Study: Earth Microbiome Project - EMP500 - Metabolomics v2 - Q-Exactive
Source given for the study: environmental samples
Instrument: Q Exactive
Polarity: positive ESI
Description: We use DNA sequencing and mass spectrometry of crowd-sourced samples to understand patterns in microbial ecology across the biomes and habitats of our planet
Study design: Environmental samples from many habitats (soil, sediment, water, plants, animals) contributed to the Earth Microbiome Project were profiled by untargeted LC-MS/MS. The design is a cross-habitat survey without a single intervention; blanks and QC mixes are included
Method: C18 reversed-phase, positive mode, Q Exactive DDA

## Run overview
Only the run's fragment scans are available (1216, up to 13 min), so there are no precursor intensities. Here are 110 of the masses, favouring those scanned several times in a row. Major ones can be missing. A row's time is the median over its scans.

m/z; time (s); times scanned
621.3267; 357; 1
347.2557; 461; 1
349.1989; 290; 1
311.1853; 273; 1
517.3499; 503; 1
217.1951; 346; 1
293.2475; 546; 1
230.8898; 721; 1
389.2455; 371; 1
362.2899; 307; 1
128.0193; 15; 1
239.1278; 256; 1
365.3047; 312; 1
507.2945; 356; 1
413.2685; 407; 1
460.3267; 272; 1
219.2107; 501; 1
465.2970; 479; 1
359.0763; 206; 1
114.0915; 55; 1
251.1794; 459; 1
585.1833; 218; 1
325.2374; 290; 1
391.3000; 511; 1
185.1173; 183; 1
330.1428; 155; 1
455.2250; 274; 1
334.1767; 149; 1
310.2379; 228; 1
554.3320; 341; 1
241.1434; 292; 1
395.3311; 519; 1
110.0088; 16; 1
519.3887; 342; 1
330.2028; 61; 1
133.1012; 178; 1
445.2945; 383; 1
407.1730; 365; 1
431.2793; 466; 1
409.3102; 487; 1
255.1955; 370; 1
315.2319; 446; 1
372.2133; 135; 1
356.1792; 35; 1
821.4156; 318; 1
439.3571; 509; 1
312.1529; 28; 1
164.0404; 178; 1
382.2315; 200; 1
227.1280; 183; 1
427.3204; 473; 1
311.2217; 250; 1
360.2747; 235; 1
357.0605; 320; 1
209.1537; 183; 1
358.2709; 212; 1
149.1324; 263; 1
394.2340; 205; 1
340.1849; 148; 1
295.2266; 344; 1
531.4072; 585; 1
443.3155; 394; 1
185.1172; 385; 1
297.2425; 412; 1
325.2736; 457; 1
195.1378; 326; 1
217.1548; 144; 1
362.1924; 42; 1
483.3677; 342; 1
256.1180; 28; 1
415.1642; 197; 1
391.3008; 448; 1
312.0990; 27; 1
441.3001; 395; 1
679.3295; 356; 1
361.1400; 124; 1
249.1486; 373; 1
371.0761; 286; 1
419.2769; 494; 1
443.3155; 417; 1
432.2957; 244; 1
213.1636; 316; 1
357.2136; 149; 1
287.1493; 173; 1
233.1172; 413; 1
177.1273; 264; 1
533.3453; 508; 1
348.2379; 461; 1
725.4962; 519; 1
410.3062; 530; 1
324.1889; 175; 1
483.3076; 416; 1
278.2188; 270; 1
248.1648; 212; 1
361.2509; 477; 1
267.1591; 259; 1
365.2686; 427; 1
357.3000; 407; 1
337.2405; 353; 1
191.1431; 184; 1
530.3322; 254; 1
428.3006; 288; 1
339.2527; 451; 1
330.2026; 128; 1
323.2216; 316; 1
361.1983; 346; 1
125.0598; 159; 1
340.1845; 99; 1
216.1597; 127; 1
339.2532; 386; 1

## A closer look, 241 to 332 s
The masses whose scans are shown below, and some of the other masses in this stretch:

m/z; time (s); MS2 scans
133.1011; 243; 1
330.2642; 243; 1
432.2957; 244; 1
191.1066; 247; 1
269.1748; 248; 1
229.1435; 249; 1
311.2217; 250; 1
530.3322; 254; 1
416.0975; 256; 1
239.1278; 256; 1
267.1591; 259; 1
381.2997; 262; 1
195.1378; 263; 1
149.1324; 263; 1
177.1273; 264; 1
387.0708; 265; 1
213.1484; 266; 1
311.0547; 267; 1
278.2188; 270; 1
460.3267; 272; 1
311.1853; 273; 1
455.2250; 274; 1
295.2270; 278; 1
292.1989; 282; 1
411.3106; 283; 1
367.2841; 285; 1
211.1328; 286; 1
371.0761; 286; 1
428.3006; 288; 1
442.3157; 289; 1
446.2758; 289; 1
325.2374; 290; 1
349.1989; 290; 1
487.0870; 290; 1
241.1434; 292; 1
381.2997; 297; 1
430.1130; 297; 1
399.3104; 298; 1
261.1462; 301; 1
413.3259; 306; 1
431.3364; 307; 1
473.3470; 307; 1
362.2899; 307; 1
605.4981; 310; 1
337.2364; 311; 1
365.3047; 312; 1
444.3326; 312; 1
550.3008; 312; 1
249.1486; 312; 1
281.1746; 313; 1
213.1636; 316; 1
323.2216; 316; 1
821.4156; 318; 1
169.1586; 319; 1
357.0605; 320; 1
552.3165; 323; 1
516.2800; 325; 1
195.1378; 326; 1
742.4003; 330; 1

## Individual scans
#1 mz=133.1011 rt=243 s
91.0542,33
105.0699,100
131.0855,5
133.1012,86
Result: Ion formula C10H13+; adduct and structure open. Confidence 1.00.
Peak formulas, by exact mass:
- m/z 105.0699 C8H9+ (loss of C2H4)
- m/z 91.0542 C7H7+ (loss of C3H6)

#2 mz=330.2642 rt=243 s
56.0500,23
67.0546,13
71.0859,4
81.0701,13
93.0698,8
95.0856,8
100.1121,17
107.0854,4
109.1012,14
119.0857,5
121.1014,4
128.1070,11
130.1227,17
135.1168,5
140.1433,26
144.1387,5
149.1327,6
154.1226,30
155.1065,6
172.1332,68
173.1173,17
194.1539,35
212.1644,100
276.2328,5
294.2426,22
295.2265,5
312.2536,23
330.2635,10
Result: C18H36NO4+; most likely C18H35NO4 as [M+H]+. No structure assigned. Confidence 0.82.
Peak formulas, by exact mass:
- m/z 330.2635 C18H36NO4+ precursor
- m/z 312.2536 C18H34NO3+ (loss of H2O)
- m/z 295.2265 C18H31O3+ (loss of H2O + NH3)
- m/z 294.2426 C18H32NO2+ (loss of 2 H2O)
- m/z 276.2328 C18H30NO+ (loss of 3 H2O)
- m/z 212.1644 C12H22NO2+ (loss of C6H14O2)
- m/z 173.1173 C9H17O3+ (loss of C9H19NO)
- m/z 172.1332 C9H18NO2+ (loss of C9H18O2)
- m/z 155.1065 C9H15O2+ (loss of C9H21NO2)
- m/z 154.1226 C9H16NO+ (loss of C9H20O3)
- m/z 149.1327 C11H17+
- m/z 144.1387 C8H18NO+ (loss of C10H18O3)
- m/z 140.1433 C9H18N+ (loss of C9H18O4)
- m/z 130.1227 C7H16NO+
- m/z 128.1070 C7H14NO+
- m/z 119.0857 C9H11+
- m/z 109.1012 C8H13+
- m/z 107.0854 C8H11+
- m/z 100.1121 C6H14N+
- m/z 95.0856 C7H11+
- m/z 93.0698 C7H9+
- m/z 81.0701 C6H9+
- m/z 71.0859 C5H11+
- m/z 67.0546 C5H7+
- m/z 56.0500 C3H6N+

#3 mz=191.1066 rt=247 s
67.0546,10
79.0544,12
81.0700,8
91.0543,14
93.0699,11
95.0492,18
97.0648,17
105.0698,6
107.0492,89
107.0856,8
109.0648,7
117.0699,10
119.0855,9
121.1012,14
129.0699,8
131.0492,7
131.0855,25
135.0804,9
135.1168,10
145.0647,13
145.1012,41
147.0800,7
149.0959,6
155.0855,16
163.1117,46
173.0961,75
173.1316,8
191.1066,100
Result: Ion formula C12H15O2+; adduct and structure open. Confidence 1.00.
Peak formulas, by exact mass:
- m/z 191.1066 C12H15O2+ precursor
- m/z 173.0961 C12H13O+ (loss of H2O)
- m/z 163.1117 C11H15O+ (loss of CO)
- m/z 155.0855 C12H11+ (loss of 2 H2O)
- m/z 149.0959 C10H13O+ (loss of C2H2O)
- m/z 147.0800 C10H11O+ (loss of C2H4O)
- m/z 145.0647 C10H9O+ (loss of C2H6O)
- m/z 135.0804 C9H11O+ (loss of C3H4O)
- m/z 131.0492 C9H7O+ (loss of C3H8O)
- m/z 129.0699 C10H9+ (loss of C2H6O2)
- m/z 119.0855 C9H11+ (loss of C3H4O2)
- m/z 117.0699 C9H9+ (loss of C3H6O2)
- m/z 109.0648 C7H9O+ (loss of C5H6O)
- m/z 107.0856 C8H11+ (loss of C4H4O2)
- m/z 107.0492 C7H7O+ (loss of C5H8O)
- m/z 105.0698 C8H9+ (loss of C4H6O2)
- m/z 97.0648 C6H9O+ (loss of C6H6O)
- m/z 95.0492 C6H7O+ (loss of C6H8O)
- m/z 93.0699 C7H9+ (loss of C5H6O2)
- m/z 91.0543 C7H7+ (loss of C5H8O2)
- m/z 81.0700 C6H9+ (loss of C6H6O2)
- m/z 79.0544 C6H7+ (loss of C6H8O2)
- m/z 67.0546 C5H7+ (loss of C7H8O2)

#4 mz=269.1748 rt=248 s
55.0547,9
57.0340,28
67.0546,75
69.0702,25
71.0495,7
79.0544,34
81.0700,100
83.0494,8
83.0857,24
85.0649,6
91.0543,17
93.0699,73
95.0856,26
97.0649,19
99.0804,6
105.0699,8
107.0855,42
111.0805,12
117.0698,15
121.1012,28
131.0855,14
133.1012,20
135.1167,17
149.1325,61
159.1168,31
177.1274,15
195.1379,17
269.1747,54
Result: Ion formula C15H25O4+; adduct and structure open. Confidence 1.00.
Peak formulas, by exact mass:
- m/z 269.1747 C15H25O4+ precursor
- m/z 195.1379 C12H19O2+ (loss of C3H6O2)
- m/z 177.1274 C12H17O+ (loss of C3H8O3)
- m/z 159.1168 C12H15+
- m/z 149.1325 C11H17+ (loss of C4H8O4)
- m/z 117.0698 C9H9+
- m/z 111.0805 C7H11O+ (loss of C8H14O3)
- m/z 107.0855 C8H11+ (loss of C7H14O4)
- m/z 105.0699 C8H9+ (loss of C7H16O4)
- m/z 99.0804 C6H11O+ (loss of C9H14O3)
- m/z 97.0649 C6H9O+ (loss of C9H16O3)
- m/z 95.0856 C7H11+ (loss of C8H14O4)
- m/z 93.0699 C7H9+ (loss of C8H16O4)
- m/z 91.0543 C7H7+ (loss of C8H18O4)
- m/z 85.0649 C5H9O+ (loss of C10H16O3)
- m/z 83.0857 C6H11+ (loss of C9H14O4)
- m/z 83.0494 C5H7O+ (loss of C10H18O3)
- m/z 81.0700 C6H9+ (loss of C9H16O4)
- m/z 79.0544 C6H7+ (loss of C9H18O4)
- m/z 71.0495 C4H7O+ (loss of C11H18O3)
- m/z 69.0702 C5H9+
- m/z 67.0546 C5H7+
- m/z 57.0340 C3H5O+
- m/z 55.0547 C4H7+

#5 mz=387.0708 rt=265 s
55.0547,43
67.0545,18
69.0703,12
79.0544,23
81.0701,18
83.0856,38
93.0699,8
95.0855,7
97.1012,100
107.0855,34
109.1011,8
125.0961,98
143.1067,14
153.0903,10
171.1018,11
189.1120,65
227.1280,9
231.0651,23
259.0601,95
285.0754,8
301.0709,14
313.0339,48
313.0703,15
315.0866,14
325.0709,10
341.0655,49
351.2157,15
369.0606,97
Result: Ion formula C19H15O9+; adduct and structure open. Confidence 1.00.
Peak formulas, by exact mass:
- m/z 369.0606 C19H13O8+ (loss of H2O)
- m/z 341.0655 C18H13O7+ (loss of CH2O2)
- m/z 325.0709 C18H13O6+ (loss of CH2O3)
- m/z 315.0866 C17H15O6+ (loss of C2O3)
- m/z 313.0703 C17H13O6+ (loss of C2H2O3)
- m/z 313.0339 C16H9O7+ (loss of C3H6O2)
- m/z 301.0709 C16H13O6+ (loss of C3H2O3)
- m/z 285.0754 C16H13O5+ (loss of C3H2O4)
- m/z 259.0601 C14H11O5+ (loss of C5H4O4)
- m/z 231.0651 C13H11O4+ (loss of C6H4O5)
- m/z 93.0699 C7H9+
- m/z 79.0544 C6H7+
- m/z 67.0545 C5H7+
- m/z 55.0547 C4H7+

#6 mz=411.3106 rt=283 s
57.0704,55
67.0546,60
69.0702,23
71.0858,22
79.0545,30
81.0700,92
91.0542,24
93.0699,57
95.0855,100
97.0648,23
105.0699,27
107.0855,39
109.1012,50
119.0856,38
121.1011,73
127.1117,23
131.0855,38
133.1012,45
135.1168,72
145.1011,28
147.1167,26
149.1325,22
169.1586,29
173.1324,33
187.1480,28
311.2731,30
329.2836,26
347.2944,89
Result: C24H43O5+; most likely C24H42O5 as [M+H]+. No structure assigned. Confidence 0.78. Likely class: Fatty Acyls.
Peak formulas, by exact mass:
- m/z 347.2944 C23H39O2+ (loss of CH2O2 + H2O)
- m/z 329.2836 C23H37O+
- m/z 311.2731 C23H35+
- m/z 187.1480 C14H19+
- m/z 173.1324 C13H17+
- m/z 169.1586 C11H21O+
- m/z 149.1325 C11H17+
- m/z 127.1117 C8H15O+
- m/z 119.0856 C9H11+
- m/z 109.1012 C8H13+
- m/z 107.0855 C8H11+
- m/z 105.0699 C8H9+
- m/z 97.0648 C6H9O+
- m/z 95.0855 C7H11+
- m/z 93.0699 C7H9+
- m/z 91.0542 C7H7+
- m/z 81.0700 C6H9+
- m/z 79.0545 C6H7+
- m/z 71.0858 C5H11+
- m/z 69.0702 C5H9+
- m/z 67.0546 C5H7+
- m/z 57.0704 C4H9+

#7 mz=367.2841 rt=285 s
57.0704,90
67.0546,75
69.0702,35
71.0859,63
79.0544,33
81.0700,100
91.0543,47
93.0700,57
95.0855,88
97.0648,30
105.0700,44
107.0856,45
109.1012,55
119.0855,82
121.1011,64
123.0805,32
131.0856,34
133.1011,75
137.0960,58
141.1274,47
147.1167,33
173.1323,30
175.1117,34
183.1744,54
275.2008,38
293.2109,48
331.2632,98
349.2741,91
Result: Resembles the [M+H-H2O]+ spectrum of FA 18:2;O3 (m/z 311.2217); the precursor differs by +C4H8. Ion formula C22H39O4+. Treat the relationship as a lead only.
Peak formulas, by exact mass:
- m/z 349.2741 C22H37O3+ (loss of H2O)
- m/z 331.2632 C22H35O2+ (loss of 2 H2O)
- m/z 293.2109 C18H29O3+ (loss of C4H10O)
- m/z 173.1323 C13H17+
- m/z 137.0960 C9H13O+
- m/z 123.0805 C8H11O+
- m/z 119.0855 C9H11+
- m/z 109.1012 C8H13+
- m/z 107.0856 C8H11+
- m/z 105.0700 C8H9+
- m/z 97.0648 C6H9O+
- m/z 95.0855 C7H11+
- m/z 93.0700 C7H9+
- m/z 91.0543 C7H7+
- m/z 81.0700 C6H9+
- m/z 79.0544 C6H7+
- m/z 69.0702 C5H9+
- m/z 67.0546 C5H7+

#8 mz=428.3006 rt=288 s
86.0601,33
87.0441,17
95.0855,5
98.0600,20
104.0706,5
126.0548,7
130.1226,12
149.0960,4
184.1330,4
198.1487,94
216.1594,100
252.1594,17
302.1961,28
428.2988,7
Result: Ion formula probably C23H42NO6+. Confidence 0.81.
Peak formulas, by exact mass:
- m/z 428.2988 C23H42NO6+ precursor
- m/z 302.1961 C15H28NO5+ (loss of C8H14O)
- m/z 252.1594 C14H22NO3+ (loss of C9H20O3)
- m/z 216.1594 C11H22NO3+
- m/z 198.1487 C11H20NO2+
- m/z 184.1330 C10H18NO2+
- m/z 149.0960 C10H13O+
- m/z 130.1226 C7H16NO+
- m/z 126.0548 C6H8NO2+
- m/z 104.0706 C4H10NO2+
- m/z 98.0600 C5H8NO+
- m/z 95.0855 C7H11+
- m/z 87.0441 C4H7O2+
- m/z 86.0601 C4H8NO+

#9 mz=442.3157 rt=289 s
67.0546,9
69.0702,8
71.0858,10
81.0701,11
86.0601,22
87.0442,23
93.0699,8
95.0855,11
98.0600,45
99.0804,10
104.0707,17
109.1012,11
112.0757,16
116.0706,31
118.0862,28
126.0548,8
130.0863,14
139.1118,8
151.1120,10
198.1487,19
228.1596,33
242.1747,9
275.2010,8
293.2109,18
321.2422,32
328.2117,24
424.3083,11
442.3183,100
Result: Ion formula probably C24H44NO6+. Confidence 0.70.
Peak formulas, by exact mass:
- m/z 442.3183 C24H44NO6+ precursor
- m/z 328.2117 C17H30NO5+ (loss of C7H14O)
- m/z 321.2422 C20H33O3+ (loss of C4H11NO3)
- m/z 293.2109 C18H29O3+ (loss of C6H15NO3)
- m/z 242.1747 C13H24NO3+
- m/z 228.1596 C12H22NO3+
- m/z 198.1487 C11H20NO2+
- m/z 151.1120 C10H15O+
- m/z 139.1118 C9H15O+
- m/z 130.0863 C6H12NO2+
- m/z 126.0548 C6H8NO2+
- m/z 118.0862 C5H12NO2+
- m/z 116.0706 C5H10NO2+
- m/z 112.0757 C6H10NO+
- m/z 109.1012 C8H13+
- m/z 104.0707 C4H10NO2+
- m/z 99.0804 C6H11O+
- m/z 98.0600 C5H8NO+
- m/z 95.0855 C7H11+
- m/z 93.0699 C7H9+
- m/z 87.0442 C4H7O2+
- m/z 86.0601 C4H8NO+
- m/z 81.0701 C6H9+
- m/z 71.0858 C5H11+
- m/z 69.0702 C5H9+
- m/z 67.0546 C5H7+

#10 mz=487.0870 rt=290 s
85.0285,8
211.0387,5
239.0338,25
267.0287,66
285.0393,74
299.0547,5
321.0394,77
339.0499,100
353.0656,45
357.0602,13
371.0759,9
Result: Ion formula C23H19O12+; adduct and structure open. Confidence 0.95. Likely class: Depsides and depsidones.
Peak formulas, by exact mass:
- m/z 371.0759 C19H15O8+ (loss of C4H4O4)
- m/z 357.0602 C18H13O8+ (loss of C5H6O4)
- m/z 353.0656 C19H13O7+ (loss of C4H6O5)
- m/z 339.0499 C18H11O7+ (loss of C5H8O5)
- m/z 299.0547 C16H11O6+ (loss of C7H8O6)
- m/z 285.0393 C15H9O6+
- m/z 211.0387 C13H7O3+
- m/z 85.0285 C4H5O2+

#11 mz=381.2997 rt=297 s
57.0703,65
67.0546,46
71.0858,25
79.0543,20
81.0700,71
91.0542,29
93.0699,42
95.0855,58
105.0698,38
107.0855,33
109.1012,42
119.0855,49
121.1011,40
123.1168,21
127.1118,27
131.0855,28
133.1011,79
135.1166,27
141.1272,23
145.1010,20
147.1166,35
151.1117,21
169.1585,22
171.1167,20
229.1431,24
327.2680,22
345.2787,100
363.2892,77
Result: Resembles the [M+H]+ spectrum of FA 20:3;O2 (m/z 339.2530); the precursor differs by +C3H6. Formula C23H40O4, [M+H]+. The scaffold is a hypothesis.
Peak formulas, by exact mass:
- m/z 345.2787 C23H37O2+ (loss of 2 H2O)
- m/z 151.1117 C10H15O+
- m/z 123.1168 C9H15+
- m/z 119.0855 C9H11+
- m/z 109.1012 C8H13+
- m/z 107.0855 C8H11+
- m/z 105.0698 C8H9+
- m/z 95.0855 C7H11+
- m/z 93.0699 C7H9+
- m/z 91.0542 C7H7+
- m/z 81.0700 C6H9+
- m/z 79.0543 C6H7+
- m/z 71.0858 C5H11+
- m/z 67.0546 C5H7+
- m/z 57.0703 C4H9+

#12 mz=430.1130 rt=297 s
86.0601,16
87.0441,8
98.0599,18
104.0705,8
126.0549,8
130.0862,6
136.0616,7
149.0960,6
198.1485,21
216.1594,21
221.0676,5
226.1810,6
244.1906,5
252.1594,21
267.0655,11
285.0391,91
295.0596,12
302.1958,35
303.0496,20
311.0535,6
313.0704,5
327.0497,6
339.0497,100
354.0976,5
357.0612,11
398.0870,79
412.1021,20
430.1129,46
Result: C21H20NO9+; most likely C21H19NO9 as [M+H]+. No structure assigned. Confidence 0.71. Likely class: Depsides and depsidones.
Peak formulas, by exact mass:
- m/z 430.1129 C21H20NO9+ precursor
- m/z 412.1021 C21H18NO8+ (loss of H2O)
- m/z 398.0870 C20H16NO8+ (loss of CH4O)
- m/z 357.0612 C18H13O8+ (loss of C3H7NO)
- m/z 354.0976 C19H16NO6+ (loss of C2H4O3)
- m/z 339.0497 C18H11O7+ (loss of C3H9NO2)
- m/z 327.0497 C17H11O7+ (loss of C4H9NO2)
- m/z 313.0704 C17H13O6+ (loss of C4H7NO3)
- m/z 303.0496 C15H11O7+ (loss of C6H9NO2)
- m/z 295.0596 C17H11O5+ (loss of C4H9NO4)
- m/z 285.0391 C15H9O6+ (loss of C6H11NO3)
- m/z 267.0655 C16H11O4+ (loss of C5H9NO5)
- m/z 149.0960 C10H13O+
- m/z 130.0862 C6H12NO2+
- m/z 126.0549 C6H8NO2+
- m/z 104.0705 C4H10NO2+
- m/z 98.0599 C5H8NO+
- m/z 87.0441 C4H7O2+
- m/z 86.0601 C4H8NO+

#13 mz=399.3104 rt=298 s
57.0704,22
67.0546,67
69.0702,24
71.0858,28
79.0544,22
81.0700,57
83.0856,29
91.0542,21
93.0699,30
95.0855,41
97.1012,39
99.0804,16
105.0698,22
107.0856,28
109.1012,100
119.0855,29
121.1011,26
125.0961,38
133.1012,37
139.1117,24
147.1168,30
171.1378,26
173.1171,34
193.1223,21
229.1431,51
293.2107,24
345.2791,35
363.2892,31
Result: Ion formula C23H43O5+; adduct and structure open. This ion alone may not settle the call. Confidence 0.97.
Peak formulas, by exact mass:
- m/z 363.2892 C23H39O3+ (loss of 2 H2O)
- m/z 345.2791 C23H37O2+ (loss of 3 H2O)
- m/z 229.1431 C12H21O4+ (loss of C11H22O)
- m/z 193.1223 C12H17O2+
- m/z 173.1171 C9H17O3+
- m/z 171.1378 C10H19O2+
- m/z 139.1117 C9H15O+
- m/z 125.0961 C8H13O+
- m/z 119.0855 C9H11+
- m/z 109.1012 C8H13+
- m/z 107.0856 C8H11+
- m/z 105.0698 C8H9+
- m/z 99.0804 C6H11O+
- m/z 97.1012 C7H13+
- m/z 95.0855 C7H11+
- m/z 93.0699 C7H9+
- m/z 91.0542 C7H7+
- m/z 83.0856 C6H11+
- m/z 81.0700 C6H9+
- m/z 79.0544 C6H7+
- m/z 71.0858 C5H11+
- m/z 69.0702 C5H9+
- m/z 67.0546 C5H7+
- m/z 57.0704 C4H9+

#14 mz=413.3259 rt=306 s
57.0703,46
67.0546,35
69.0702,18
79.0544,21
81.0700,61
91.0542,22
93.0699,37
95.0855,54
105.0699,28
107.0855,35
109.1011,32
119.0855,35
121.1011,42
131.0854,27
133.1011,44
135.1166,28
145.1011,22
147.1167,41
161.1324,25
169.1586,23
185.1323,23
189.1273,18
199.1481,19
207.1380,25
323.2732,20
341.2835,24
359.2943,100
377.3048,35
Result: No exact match. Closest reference: 13,14-dihydro Prostaglandin F1-alpha, CCCCCC(O)CCC1C(O)CC(O)C1CCCCCCC(=O)O ([M+H]+ 359.2792), shifted by +54.0470 (+C4H6). Likely C24H44O5, observed as [M+H]+. The link is tentative.
Peak formulas, by exact mass:
- m/z 377.3048 C24H41O3+ (loss of 2 H2O)
- m/z 359.2943 C24H39O2+ (loss of 3 H2O)
- m/z 341.2835 C24H37O+
- m/z 323.2732 C24H35+
- m/z 207.1380 C13H19O2+
- m/z 199.1481 C15H19+
- m/z 185.1323 C14H17+
- m/z 161.1324 C12H17+
- m/z 119.0855 C9H11+
- m/z 109.1011 C8H13+
- m/z 107.0855 C8H11+
- m/z 105.0699 C8H9+
- m/z 95.0855 C7H11+
- m/z 93.0699 C7H9+
- m/z 91.0542 C7H7+
- m/z 81.0700 C6H9+
- m/z 79.0544 C6H7+
- m/z 69.0702 C5H9+
- m/z 67.0546 C5H7+

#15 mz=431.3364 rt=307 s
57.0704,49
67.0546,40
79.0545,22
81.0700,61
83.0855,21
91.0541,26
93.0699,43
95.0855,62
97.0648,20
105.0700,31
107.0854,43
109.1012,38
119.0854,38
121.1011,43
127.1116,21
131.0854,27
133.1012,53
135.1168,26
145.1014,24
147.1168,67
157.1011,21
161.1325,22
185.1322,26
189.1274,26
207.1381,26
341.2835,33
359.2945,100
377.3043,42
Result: C24H47O6+; most likely C24H46O6 as [M+H]+. No structure assigned. Confidence 0.98.
Peak formulas, by exact mass:
- m/z 377.3043 C24H41O3+ (loss of 3 H2O)
- m/z 359.2945 C24H39O2+
- m/z 341.2835 C24H37O+
- m/z 207.1381 C13H19O2+
- m/z 189.1274 C13H17O+
- m/z 185.1322 C14H17+
- m/z 161.1325 C12H17+
- m/z 157.1011 C12H13+
- m/z 127.1116 C8H15O+
- m/z 119.0854 C9H11+
- m/z 109.1012 C8H13+
- m/z 107.0854 C8H11+
- m/z 105.0700 C8H9+
- m/z 97.0648 C6H9O+
- m/z 95.0855 C7H11+
- m/z 93.0699 C7H9+
- m/z 91.0541 C7H7+
- m/z 83.0855 C6H11+
- m/z 81.0700 C6H9+
- m/z 79.0545 C6H7+
- m/z 67.0546 C5H7+
- m/z 57.0704 C4H9+

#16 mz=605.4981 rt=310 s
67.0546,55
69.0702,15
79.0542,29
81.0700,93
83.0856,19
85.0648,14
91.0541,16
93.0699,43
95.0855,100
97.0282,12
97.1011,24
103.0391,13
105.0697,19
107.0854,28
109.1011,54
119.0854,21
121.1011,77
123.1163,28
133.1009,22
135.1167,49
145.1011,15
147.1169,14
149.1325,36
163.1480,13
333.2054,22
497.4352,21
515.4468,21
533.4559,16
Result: C34H69O8+; most likely C34H68O8 as [M+H]+. No structure assigned. Confidence 0.91.
Peak formulas, by exact mass:
- m/z 533.4559 C34H61O4+
- m/z 515.4468 C34H59O3+
- m/z 163.1480 C12H19+
- m/z 149.1325 C11H17+
- m/z 123.1163 C9H15+
- m/z 119.0854 C9H11+
- m/z 109.1011 C8H13+
- m/z 107.0854 C8H11+
- m/z 105.0697 C8H9+
- m/z 103.0391 C4H7O3+
- m/z 97.1011 C7H13+
- m/z 97.0282 C5H5O2+
- m/z 95.0855 C7H11+
- m/z 93.0699 C7H9+
- m/z 91.0541 C7H7+
- m/z 85.0648 C5H9O+
- m/z 83.0856 C6H11+
- m/z 81.0700 C6H9+
- m/z 79.0542 C6H7+
- m/z 69.0702 C5H9+
- m/z 67.0546 C5H7+

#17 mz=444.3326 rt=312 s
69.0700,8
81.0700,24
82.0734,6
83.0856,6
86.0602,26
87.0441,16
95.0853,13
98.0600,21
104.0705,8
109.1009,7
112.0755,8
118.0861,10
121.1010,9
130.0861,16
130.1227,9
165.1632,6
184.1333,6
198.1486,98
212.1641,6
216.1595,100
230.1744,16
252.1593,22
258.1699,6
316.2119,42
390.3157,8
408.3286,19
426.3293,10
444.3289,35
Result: Candidate ion formulas, none certain: C24H46NO6+, score 0.53. Assuming C24H46NO6+: peaks explained: 316.2119 C16H30NO5+, 258.1699 C13H24NO4+, 230.1744 C12H24NO3+, 216.1595 C11H22NO3+, 212.1641 C12H22NO2+, 198.1486 C11H20NO2+, 184.1333 C10H18NO2+, 165.1632 C12H21+, 109.1009 C8H13+, 95.0853 C7H11+, 87.0441 C4H7O2+, 83.0856 C6H11+, 81.0700 C6H9+, 69.0700 C5H9+.

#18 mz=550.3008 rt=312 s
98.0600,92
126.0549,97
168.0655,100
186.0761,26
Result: Formula only (level 4): ion C29H44NO9+; adduct uncertain.
Peak formulas, by exact mass:
- m/z 186.0761 C8H12NO4+
- m/z 168.0655 C8H10NO3+

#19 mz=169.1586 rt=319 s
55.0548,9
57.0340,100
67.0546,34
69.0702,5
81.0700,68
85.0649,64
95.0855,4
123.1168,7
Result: C11H21O+; most likely C11H20O as [M+H]+. No structure assigned. Confidence 0.71.
Peak formulas, by exact mass:
- m/z 123.1168 C9H15+ (loss of C2H6O)
- m/z 95.0855 C7H11+ (loss of C4H10O)
- m/z 85.0649 C5H9O+ (loss of C6H12)
- m/z 81.0700 C6H9+ (loss of C5H12O)
- m/z 69.0702 C5H9+ (loss of C6H12O)
- m/z 67.0546 C5H7+ (loss of C6H14O)
- m/z 57.0340 C3H5O+ (loss of C8H16)
- m/z 55.0548 C4H7+ (loss of C7H14O)

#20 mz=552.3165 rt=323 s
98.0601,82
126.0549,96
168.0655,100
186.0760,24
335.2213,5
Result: Ion formula probably C29H46NO9+. Confidence 0.85.
Peak formulas, by exact mass:
- m/z 335.2213 C20H31O4+
- m/z 186.0760 C8H12NO4+
- m/z 168.0655 C8H10NO3+
- m/z 126.0549 C6H8NO2+
- m/z 98.0601 C5H8NO+

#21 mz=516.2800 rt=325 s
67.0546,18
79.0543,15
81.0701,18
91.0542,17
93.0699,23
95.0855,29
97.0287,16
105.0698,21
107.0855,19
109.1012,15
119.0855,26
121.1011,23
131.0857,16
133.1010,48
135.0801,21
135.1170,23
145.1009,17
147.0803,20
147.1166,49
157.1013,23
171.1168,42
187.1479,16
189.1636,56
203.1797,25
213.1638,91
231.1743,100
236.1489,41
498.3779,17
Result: Ion formula C25H42NO10+; adduct and structure open. Confidence 0.99.
Peak formulas, by exact mass:
- m/z 236.1489 C10H22NO5+
- m/z 231.1743 C16H23O+
- m/z 213.1638 C16H21+
- m/z 203.1797 C15H23+
- m/z 189.1636 C14H21+
- m/z 187.1479 C14H19+
- m/z 171.1168 C13H15+
- m/z 157.1013 C12H13+
- m/z 147.0803 C10H11O+
- m/z 135.0801 C9H11O+
- m/z 119.0855 C9H11+
- m/z 109.1012 C8H13+
- m/z 107.0855 C8H11+
- m/z 105.0698 C8H9+
- m/z 97.0287 C5H5O2+
- m/z 95.0855 C7H11+
- m/z 93.0699 C7H9+
- m/z 91.0542 C7H7+
- m/z 81.0701 C6H9+
- m/z 79.0543 C6H7+
- m/z 67.0546 C5H7+

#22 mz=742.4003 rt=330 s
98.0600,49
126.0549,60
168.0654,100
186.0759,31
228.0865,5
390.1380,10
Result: Ion formula probably C37H60NO14+. Confidence 0.72.
Peak formulas, by exact mass:
- m/z 228.0865 C10H14NO5+
- m/z 186.0759 C8H12NO4+
- m/z 168.0654 C8H10NO3+
- m/z 126.0549 C6H8NO2+
- m/z 98.0600 C5H8NO+

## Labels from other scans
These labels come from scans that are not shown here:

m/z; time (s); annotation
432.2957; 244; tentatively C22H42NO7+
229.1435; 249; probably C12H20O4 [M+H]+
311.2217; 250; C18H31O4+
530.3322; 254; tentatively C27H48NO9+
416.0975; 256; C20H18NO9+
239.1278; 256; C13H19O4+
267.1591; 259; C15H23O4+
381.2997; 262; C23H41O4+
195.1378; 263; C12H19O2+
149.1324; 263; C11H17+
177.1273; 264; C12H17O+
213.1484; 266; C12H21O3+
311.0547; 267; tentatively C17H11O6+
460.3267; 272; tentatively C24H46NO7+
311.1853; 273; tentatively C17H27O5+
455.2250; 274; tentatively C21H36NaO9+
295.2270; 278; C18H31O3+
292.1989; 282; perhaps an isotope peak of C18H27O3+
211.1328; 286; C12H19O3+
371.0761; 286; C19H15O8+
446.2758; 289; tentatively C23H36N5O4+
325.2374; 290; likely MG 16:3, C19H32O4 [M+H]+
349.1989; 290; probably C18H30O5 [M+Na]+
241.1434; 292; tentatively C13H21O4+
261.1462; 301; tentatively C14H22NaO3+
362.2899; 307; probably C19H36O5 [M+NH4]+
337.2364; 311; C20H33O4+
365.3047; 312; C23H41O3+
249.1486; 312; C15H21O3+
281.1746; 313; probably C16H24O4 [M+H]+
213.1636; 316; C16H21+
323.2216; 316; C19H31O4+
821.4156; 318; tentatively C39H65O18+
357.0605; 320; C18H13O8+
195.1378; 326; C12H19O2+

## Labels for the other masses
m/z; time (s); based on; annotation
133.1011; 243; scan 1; C10H13+
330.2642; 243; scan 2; probably C18H35NO4 [M+H]+
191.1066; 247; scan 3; C12H15O2+
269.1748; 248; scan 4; C15H25O4+
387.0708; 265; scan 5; C19H15O9+
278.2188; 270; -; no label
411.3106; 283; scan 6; probably C24H42O5 [M+H]+
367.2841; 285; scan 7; C22H39O4+
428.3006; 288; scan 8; tentatively C23H42NO6+
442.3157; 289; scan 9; tentatively C24H44NO6+
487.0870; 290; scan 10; C23H19O12+
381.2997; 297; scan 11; probably C23H40O4 [M+H]+
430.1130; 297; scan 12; probably C21H19NO9 [M+H]+
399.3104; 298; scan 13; probably C23H43O5+
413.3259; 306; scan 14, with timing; probably [M+H-H2O]+ of the molecule that gives 431.3364 (C24H46O6)
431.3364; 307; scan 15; probably C24H46O6 [M+H]+
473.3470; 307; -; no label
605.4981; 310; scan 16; probably C34H68O8 [M+H]+
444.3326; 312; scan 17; no label
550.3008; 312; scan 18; C29H44NO9+
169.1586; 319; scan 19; probably C11H20O [M+H]+
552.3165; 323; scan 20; tentatively C29H46NO9+
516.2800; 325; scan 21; C25H42NO10+
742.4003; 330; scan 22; tentatively C37H60NO14+

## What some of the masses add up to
- At 307 s, 2 masses probably come from one molecule, C24H46O6: 431.3364 [M+H]+ and 413.3259 [M+H-H2O]+.